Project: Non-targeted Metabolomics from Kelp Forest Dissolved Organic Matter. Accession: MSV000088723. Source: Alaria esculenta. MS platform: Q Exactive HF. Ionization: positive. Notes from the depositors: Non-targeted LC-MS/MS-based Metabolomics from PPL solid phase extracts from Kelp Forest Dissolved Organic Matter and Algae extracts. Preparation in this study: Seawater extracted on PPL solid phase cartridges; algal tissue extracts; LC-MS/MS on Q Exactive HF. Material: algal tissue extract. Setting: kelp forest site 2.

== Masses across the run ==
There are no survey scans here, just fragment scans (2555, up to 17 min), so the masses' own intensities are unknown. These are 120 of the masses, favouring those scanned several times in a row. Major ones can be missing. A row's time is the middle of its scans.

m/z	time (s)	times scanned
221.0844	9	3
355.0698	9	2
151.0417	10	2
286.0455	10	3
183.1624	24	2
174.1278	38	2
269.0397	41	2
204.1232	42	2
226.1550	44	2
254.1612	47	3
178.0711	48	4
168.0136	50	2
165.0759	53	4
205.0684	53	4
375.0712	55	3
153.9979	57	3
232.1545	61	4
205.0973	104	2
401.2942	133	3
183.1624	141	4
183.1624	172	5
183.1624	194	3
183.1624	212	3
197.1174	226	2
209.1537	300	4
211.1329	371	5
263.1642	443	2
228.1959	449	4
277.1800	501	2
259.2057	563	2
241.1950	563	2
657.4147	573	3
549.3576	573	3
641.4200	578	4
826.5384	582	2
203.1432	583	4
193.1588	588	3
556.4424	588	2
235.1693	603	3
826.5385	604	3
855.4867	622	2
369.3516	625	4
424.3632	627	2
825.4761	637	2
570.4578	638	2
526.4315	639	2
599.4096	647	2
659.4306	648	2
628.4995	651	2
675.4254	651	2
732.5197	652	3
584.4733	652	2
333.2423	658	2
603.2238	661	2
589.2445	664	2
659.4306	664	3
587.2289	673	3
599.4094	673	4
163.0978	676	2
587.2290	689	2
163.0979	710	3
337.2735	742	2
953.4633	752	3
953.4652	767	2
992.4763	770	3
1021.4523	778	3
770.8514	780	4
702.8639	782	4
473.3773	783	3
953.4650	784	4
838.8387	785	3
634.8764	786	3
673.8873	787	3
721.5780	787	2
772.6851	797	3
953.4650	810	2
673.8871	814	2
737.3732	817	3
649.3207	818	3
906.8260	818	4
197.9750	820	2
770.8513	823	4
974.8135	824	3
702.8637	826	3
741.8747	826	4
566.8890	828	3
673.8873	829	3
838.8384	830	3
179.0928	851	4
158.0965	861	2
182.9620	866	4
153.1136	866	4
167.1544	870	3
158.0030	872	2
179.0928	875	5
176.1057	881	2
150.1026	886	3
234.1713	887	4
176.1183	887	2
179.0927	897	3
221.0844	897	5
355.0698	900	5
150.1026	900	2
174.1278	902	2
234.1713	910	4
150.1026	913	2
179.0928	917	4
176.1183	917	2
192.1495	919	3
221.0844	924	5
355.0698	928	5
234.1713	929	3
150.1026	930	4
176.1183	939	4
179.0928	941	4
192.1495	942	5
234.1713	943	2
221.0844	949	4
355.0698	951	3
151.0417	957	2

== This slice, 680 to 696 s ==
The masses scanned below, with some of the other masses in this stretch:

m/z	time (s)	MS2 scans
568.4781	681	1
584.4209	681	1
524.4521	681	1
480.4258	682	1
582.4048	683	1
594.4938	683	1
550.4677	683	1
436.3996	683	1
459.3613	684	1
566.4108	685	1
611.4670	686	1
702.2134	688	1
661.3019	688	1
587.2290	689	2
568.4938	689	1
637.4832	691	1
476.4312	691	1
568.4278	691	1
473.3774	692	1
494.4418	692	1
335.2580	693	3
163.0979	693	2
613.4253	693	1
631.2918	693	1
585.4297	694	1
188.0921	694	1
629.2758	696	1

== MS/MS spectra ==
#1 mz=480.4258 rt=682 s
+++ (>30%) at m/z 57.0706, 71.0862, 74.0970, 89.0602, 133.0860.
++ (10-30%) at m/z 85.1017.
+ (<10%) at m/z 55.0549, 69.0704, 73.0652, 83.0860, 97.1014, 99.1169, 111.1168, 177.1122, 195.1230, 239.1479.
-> Ion formula C26H58NO6+; adduct and structure open. Confidence 0.98.
Fragment ions:
- 57.0706 C4H9+
- 69.0704 C5H9+
- 71.0862 C5H11+
- 73.0652 C4H9O+
- 83.0860 C6H11+
- 85.1017 C6H13+
- 97.1014 C7H13+
- 99.1169 C7H15+
- 111.1168 C8H15+

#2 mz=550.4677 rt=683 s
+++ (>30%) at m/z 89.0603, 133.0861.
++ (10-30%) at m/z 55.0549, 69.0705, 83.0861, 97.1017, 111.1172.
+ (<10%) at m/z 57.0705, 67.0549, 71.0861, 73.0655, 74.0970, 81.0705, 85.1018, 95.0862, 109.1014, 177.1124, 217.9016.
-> [M+NH4]+ of C30H60O7; a weak lead is CCCCCCCCC=CCCCCCCCCOCCOCCOCCOCCOCCOCCO or something close to it. Confidence 0.63.
Fragment ions:
- 55.0549 C4H7+
- 57.0705 C4H9+
- 67.0549 C5H7+
- 69.0705 C5H9+
- 71.0861 C5H11+
- 81.0705 C6H9+
- 83.0861 C6H11+
- 95.0862 C7H11+
- 97.1017 C7H13+
- 111.1172 C8H15+

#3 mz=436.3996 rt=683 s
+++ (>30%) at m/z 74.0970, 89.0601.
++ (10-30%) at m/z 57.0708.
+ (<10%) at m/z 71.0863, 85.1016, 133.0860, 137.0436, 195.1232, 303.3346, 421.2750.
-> Ion formula C24H54NO5+; adduct and structure open. Confidence 0.99.
Fragment ions:
- 57.0708 C4H9+
- 71.0863 C5H11+
- 85.1016 C6H13+
- 195.1232 C8H19O5+

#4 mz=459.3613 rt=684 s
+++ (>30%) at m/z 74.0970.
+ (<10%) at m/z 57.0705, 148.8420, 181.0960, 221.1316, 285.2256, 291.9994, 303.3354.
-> Small ions: 74.0970 C4H12N+. Candidate ion formulas, none certain: C25H51N2O3S+, score 0.10.

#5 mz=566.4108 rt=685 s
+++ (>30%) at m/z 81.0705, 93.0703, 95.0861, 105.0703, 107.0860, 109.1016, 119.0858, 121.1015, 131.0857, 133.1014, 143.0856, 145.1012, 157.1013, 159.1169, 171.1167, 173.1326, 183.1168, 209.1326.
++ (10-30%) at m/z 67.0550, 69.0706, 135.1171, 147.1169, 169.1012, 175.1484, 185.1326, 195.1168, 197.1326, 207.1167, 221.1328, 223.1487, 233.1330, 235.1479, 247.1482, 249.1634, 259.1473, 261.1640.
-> Small ions: 173.1326 C13H17+, 159.1169 C12H15+, 157.1013 C12H13+, 147.1169 C11H15+, 145.1012 C11H13+, 143.0856 C11H11+, 135.1171 C10H15+, 133.1014 C10H13+, 131.0857 C10H11+, 121.1015 C9H13+, 119.0858 C9H11+, 109.1016 C8H13+, 107.0860 C8H11+, 105.0703 C8H9+, 95.0861 C7H11+, 93.0703 C7H9+, 81.0705 C6H9+, 69.0706 C5H9+.

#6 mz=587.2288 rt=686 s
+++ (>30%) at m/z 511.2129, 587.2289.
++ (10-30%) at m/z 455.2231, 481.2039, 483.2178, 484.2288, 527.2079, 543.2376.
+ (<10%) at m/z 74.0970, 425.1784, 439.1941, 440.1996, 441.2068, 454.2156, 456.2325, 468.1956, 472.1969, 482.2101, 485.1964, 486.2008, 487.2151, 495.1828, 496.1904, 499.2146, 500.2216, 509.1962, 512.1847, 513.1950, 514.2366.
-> Ion C35H31N4O5+, likely [M+H]+ of C35H30N4O5; structure open.

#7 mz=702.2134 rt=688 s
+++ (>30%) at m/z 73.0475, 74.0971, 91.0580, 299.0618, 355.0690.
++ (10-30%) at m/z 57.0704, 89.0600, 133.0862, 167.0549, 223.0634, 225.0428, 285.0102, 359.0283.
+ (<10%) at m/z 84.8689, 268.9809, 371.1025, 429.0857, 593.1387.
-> Reads as siloxane background ion. Confidence 0.95.

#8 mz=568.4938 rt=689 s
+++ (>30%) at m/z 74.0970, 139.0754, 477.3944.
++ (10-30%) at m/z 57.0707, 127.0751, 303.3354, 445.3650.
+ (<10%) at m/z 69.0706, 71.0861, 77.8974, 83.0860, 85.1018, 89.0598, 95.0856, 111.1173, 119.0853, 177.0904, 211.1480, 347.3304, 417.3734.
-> Candidate ion formulas, none certain: C34H66NO5+, score 0.73. Assuming C34H66NO5+: assigned ions: 211.1480 C16H19+, 139.0754 C8H11O2+, 127.0751 C7H11O2+, 119.0853 C9H11+, 111.1173 C8H15+, 95.0856 C7H11+, 85.1018 C6H13+, 83.0860 C6H11+, 71.0861 C5H11+, 69.0706 C5H9+, 57.0707 C4H9+.

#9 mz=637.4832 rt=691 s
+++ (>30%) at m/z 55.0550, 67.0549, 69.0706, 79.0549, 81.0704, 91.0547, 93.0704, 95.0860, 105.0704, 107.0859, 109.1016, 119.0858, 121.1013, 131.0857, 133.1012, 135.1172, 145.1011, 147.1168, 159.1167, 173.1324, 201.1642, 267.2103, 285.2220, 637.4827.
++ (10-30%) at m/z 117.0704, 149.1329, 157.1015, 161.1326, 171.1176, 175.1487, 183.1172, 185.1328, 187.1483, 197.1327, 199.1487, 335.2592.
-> Ion formula probably C41H65O5+.
Fragment ions:
- 55.0550 C4H7+
- 67.0549 C5H7+
- 69.0706 C5H9+
- 79.0549 C6H7+
- 81.0704 C6H9+
- 91.0547 C7H7+
- 93.0704 C7H9+
- 95.0860 C7H11+
- 105.0704 C8H9+
- 107.0859 C8H11+
- 109.1016 C8H13+
- 117.0704 C9H9+
- 119.0858 C9H11+
- 121.1013 C9H13+
- 131.0857 C10H11+
- 133.1012 C10H13+
- 135.1172 C10H15+
- 145.1011 C11H13+
- 147.1168 C11H15+
- 149.1329 C11H17+
- 157.1015 C12H13+
- 159.1167 C12H15+
- 161.1326 C12H17+
- 171.1176 C13H15+
- 173.1324 C13H17+
- 175.1487 C13H19+
- 183.1172 C14H15+
- 185.1328 C14H17+
- 187.1483 C14H19+
- 197.1327 C15H17+
- 199.1487 C15H19+
- 201.1642 C15H21+
- 285.2220 C20H29O+
- 335.2592 C21H35O3+
- 637.4827 C41H65O5+ (precursor)

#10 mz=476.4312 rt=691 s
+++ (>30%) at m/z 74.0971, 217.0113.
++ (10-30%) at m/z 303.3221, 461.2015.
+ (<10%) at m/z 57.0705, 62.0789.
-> Ion formula probably C27H58NO5+. A better scan would help confirm this. Confidence 0.70.
Fragment ions:
- 57.0705 C4H9+

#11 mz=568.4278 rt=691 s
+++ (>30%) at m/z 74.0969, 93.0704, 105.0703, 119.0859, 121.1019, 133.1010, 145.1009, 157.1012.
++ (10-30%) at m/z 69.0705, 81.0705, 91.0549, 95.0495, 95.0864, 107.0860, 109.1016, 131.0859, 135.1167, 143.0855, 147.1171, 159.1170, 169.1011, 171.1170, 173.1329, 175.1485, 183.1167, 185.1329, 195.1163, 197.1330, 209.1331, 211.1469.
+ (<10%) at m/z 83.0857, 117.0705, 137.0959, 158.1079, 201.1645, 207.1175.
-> Small ions: 173.1329 C13H17+, 171.1170 C13H15+, 159.1170 C12H15+, 147.1171 C11H15+, 143.0855 C11H11+, 131.0859 C10H11+, 121.1019 C9H13+, 119.0859 C9H11+, 117.0705 C9H9+, 109.1016 C8H13+, 107.0860 C8H11+, 105.0703 C8H9+, 95.0495 C6H7O+, 93.0704 C7H9+, 91.0549 C7H7+, 83.0857 C6H11+, 81.0705 C6H9+, 74.0969 C4H12N+, 69.0705 C5H9+.

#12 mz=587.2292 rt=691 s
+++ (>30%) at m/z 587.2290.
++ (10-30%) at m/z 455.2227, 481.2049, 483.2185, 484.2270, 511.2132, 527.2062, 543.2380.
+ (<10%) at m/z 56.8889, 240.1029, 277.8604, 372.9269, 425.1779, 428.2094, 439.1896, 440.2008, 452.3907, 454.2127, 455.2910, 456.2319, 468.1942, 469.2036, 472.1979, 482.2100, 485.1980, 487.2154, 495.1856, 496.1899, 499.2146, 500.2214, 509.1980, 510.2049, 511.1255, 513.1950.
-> Ion C35H31N4O5+, likely [M+H]+ of C35H30N4O5; structure open.

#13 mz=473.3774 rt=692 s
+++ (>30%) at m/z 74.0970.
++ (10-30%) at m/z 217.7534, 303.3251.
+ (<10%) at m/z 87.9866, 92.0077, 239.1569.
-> Small ions: 74.0970 C4H12N+. Candidate ion formulas, none certain: C26H53N2O3S+, score 0.11.

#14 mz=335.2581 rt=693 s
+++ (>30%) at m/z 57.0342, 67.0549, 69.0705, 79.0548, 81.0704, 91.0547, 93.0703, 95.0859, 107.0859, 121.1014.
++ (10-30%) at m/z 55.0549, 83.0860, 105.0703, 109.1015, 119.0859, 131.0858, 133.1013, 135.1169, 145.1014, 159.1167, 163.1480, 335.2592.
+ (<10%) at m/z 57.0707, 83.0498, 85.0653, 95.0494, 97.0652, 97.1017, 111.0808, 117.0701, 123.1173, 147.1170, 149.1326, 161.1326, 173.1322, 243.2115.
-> Ion formula C21H35O3+; adduct and structure open. Confidence 1.00.
Fragment ions:
- 55.0549 C4H7+
- 57.0342 C3H5O+
- 57.0707 C4H9+
- 67.0549 C5H7+
- 69.0705 C5H9+
- 79.0548 C6H7+
- 81.0704 C6H9+
- 83.0498 C5H7O+
- 83.0860 C6H11+
- 85.0653 C5H9O+
- 91.0547 C7H7+
- 93.0703 C7H9+
- 95.0494 C6H7O+
- 95.0859 C7H11+
- 97.0652 C6H9O+
- 97.1017 C7H13+
- 105.0703 C8H9+
- 107.0859 C8H11+
- 109.1015 C8H13+
- 111.0808 C7H11O+
- 117.0701 C9H9+
- 119.0859 C9H11+
- 121.1014 C9H13+
- 123.1173 C9H15+
- 131.0858 C10H11+
- 133.1013 C10H13+
- 135.1169 C10H15+
- 145.1014 C11H13+
- 147.1170 C11H15+
- 149.1326 C11H17+
- 159.1167 C12H15+
- 161.1326 C12H17+
- 163.1480 C12H19+
- 173.1322 C13H17+
- 243.2115 C18H27+ (loss of C3H8O3)
- 335.2592 C21H35O3+ (precursor)

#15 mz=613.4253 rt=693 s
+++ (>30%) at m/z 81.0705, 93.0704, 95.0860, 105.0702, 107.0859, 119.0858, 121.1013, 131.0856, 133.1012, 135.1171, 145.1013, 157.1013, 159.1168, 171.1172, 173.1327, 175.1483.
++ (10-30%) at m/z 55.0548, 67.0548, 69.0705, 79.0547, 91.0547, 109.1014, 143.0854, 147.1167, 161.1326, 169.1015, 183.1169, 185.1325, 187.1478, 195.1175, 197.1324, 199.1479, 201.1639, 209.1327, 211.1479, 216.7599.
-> Ion formula probably C41H57O4+. Confidence 0.72.
Fragment ions:
- 55.0548 C4H7+
- 67.0548 C5H7+
- 69.0705 C5H9+
- 79.0547 C6H7+
- 81.0705 C6H9+
- 91.0547 C7H7+
- 93.0704 C7H9+
- 95.0860 C7H11+
- 105.0702 C8H9+
- 107.0859 C8H11+
- 109.1014 C8H13+
- 119.0858 C9H11+
- 121.1013 C9H13+
- 131.0856 C10H11+
- 133.1012 C10H13+
- 135.1171 C10H15+
- 143.0854 C11H11+
- 145.1013 C11H13+
- 147.1167 C11H15+
- 157.1013 C12H13+
- 159.1168 C12H15+
- 161.1326 C12H17+
- 169.1015 C13H13+
- 171.1172 C13H15+
- 173.1327 C13H17+
- 175.1483 C13H19+
- 183.1169 C14H15+
- 185.1325 C14H17+
- 187.1478 C14H19+
- 195.1175 C15H15+
- 197.1324 C15H17+
- 199.1479 C15H19+
- 201.1639 C15H21+
- 209.1327 C16H17+
- 211.1479 C16H19+

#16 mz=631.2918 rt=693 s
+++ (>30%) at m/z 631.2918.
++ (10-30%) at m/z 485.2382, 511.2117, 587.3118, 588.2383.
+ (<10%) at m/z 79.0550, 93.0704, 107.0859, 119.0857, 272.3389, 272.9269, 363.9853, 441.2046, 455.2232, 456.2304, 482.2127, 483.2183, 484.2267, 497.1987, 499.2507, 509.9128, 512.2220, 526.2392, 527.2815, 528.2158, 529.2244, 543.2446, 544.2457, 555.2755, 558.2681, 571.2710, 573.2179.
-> Precursor loses C2H4O2 to 571.2710, C5H8O4 to 499.2507. Small ions: 119.0857 C9H11+, 107.0859 C8H11+, 93.0704 C7H9+.

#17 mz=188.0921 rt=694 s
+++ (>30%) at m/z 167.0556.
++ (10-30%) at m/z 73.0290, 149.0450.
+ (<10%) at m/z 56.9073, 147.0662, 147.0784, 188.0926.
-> Reads as siloxane background ion. Confidence 0.95.

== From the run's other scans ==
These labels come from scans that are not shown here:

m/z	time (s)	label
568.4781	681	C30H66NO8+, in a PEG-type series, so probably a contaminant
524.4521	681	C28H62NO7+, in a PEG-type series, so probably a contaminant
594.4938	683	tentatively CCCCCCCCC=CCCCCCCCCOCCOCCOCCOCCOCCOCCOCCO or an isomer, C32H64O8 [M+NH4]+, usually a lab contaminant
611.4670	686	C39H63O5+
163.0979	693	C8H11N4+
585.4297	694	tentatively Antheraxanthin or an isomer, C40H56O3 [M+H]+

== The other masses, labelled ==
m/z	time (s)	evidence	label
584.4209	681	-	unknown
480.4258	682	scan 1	C26H58NO6+, in a PEG-type series, so probably a contaminant
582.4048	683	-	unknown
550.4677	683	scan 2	tentatively CCCCCCCCC=CCCCCCCCCOCCOCCOCCOCCOCCOCCO or an isomer, C30H60O7 [M+NH4]+, usually a lab contaminant
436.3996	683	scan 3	C24H54NO5+, in a PEG-type series, so probably a contaminant
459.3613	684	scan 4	unknown
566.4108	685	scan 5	unknown
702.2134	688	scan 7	probably a siloxane background ion
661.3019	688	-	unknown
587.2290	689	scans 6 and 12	probably C35H30N4O5 [M+H]+
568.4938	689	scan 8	unknown
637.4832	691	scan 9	tentatively C41H65O5+
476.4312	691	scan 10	tentatively C27H58NO5+
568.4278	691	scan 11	unknown
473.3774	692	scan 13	unknown
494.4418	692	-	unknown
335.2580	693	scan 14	C21H35O3+
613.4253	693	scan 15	tentatively C41H57O4+
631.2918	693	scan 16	unknown
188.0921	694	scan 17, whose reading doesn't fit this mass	unknown
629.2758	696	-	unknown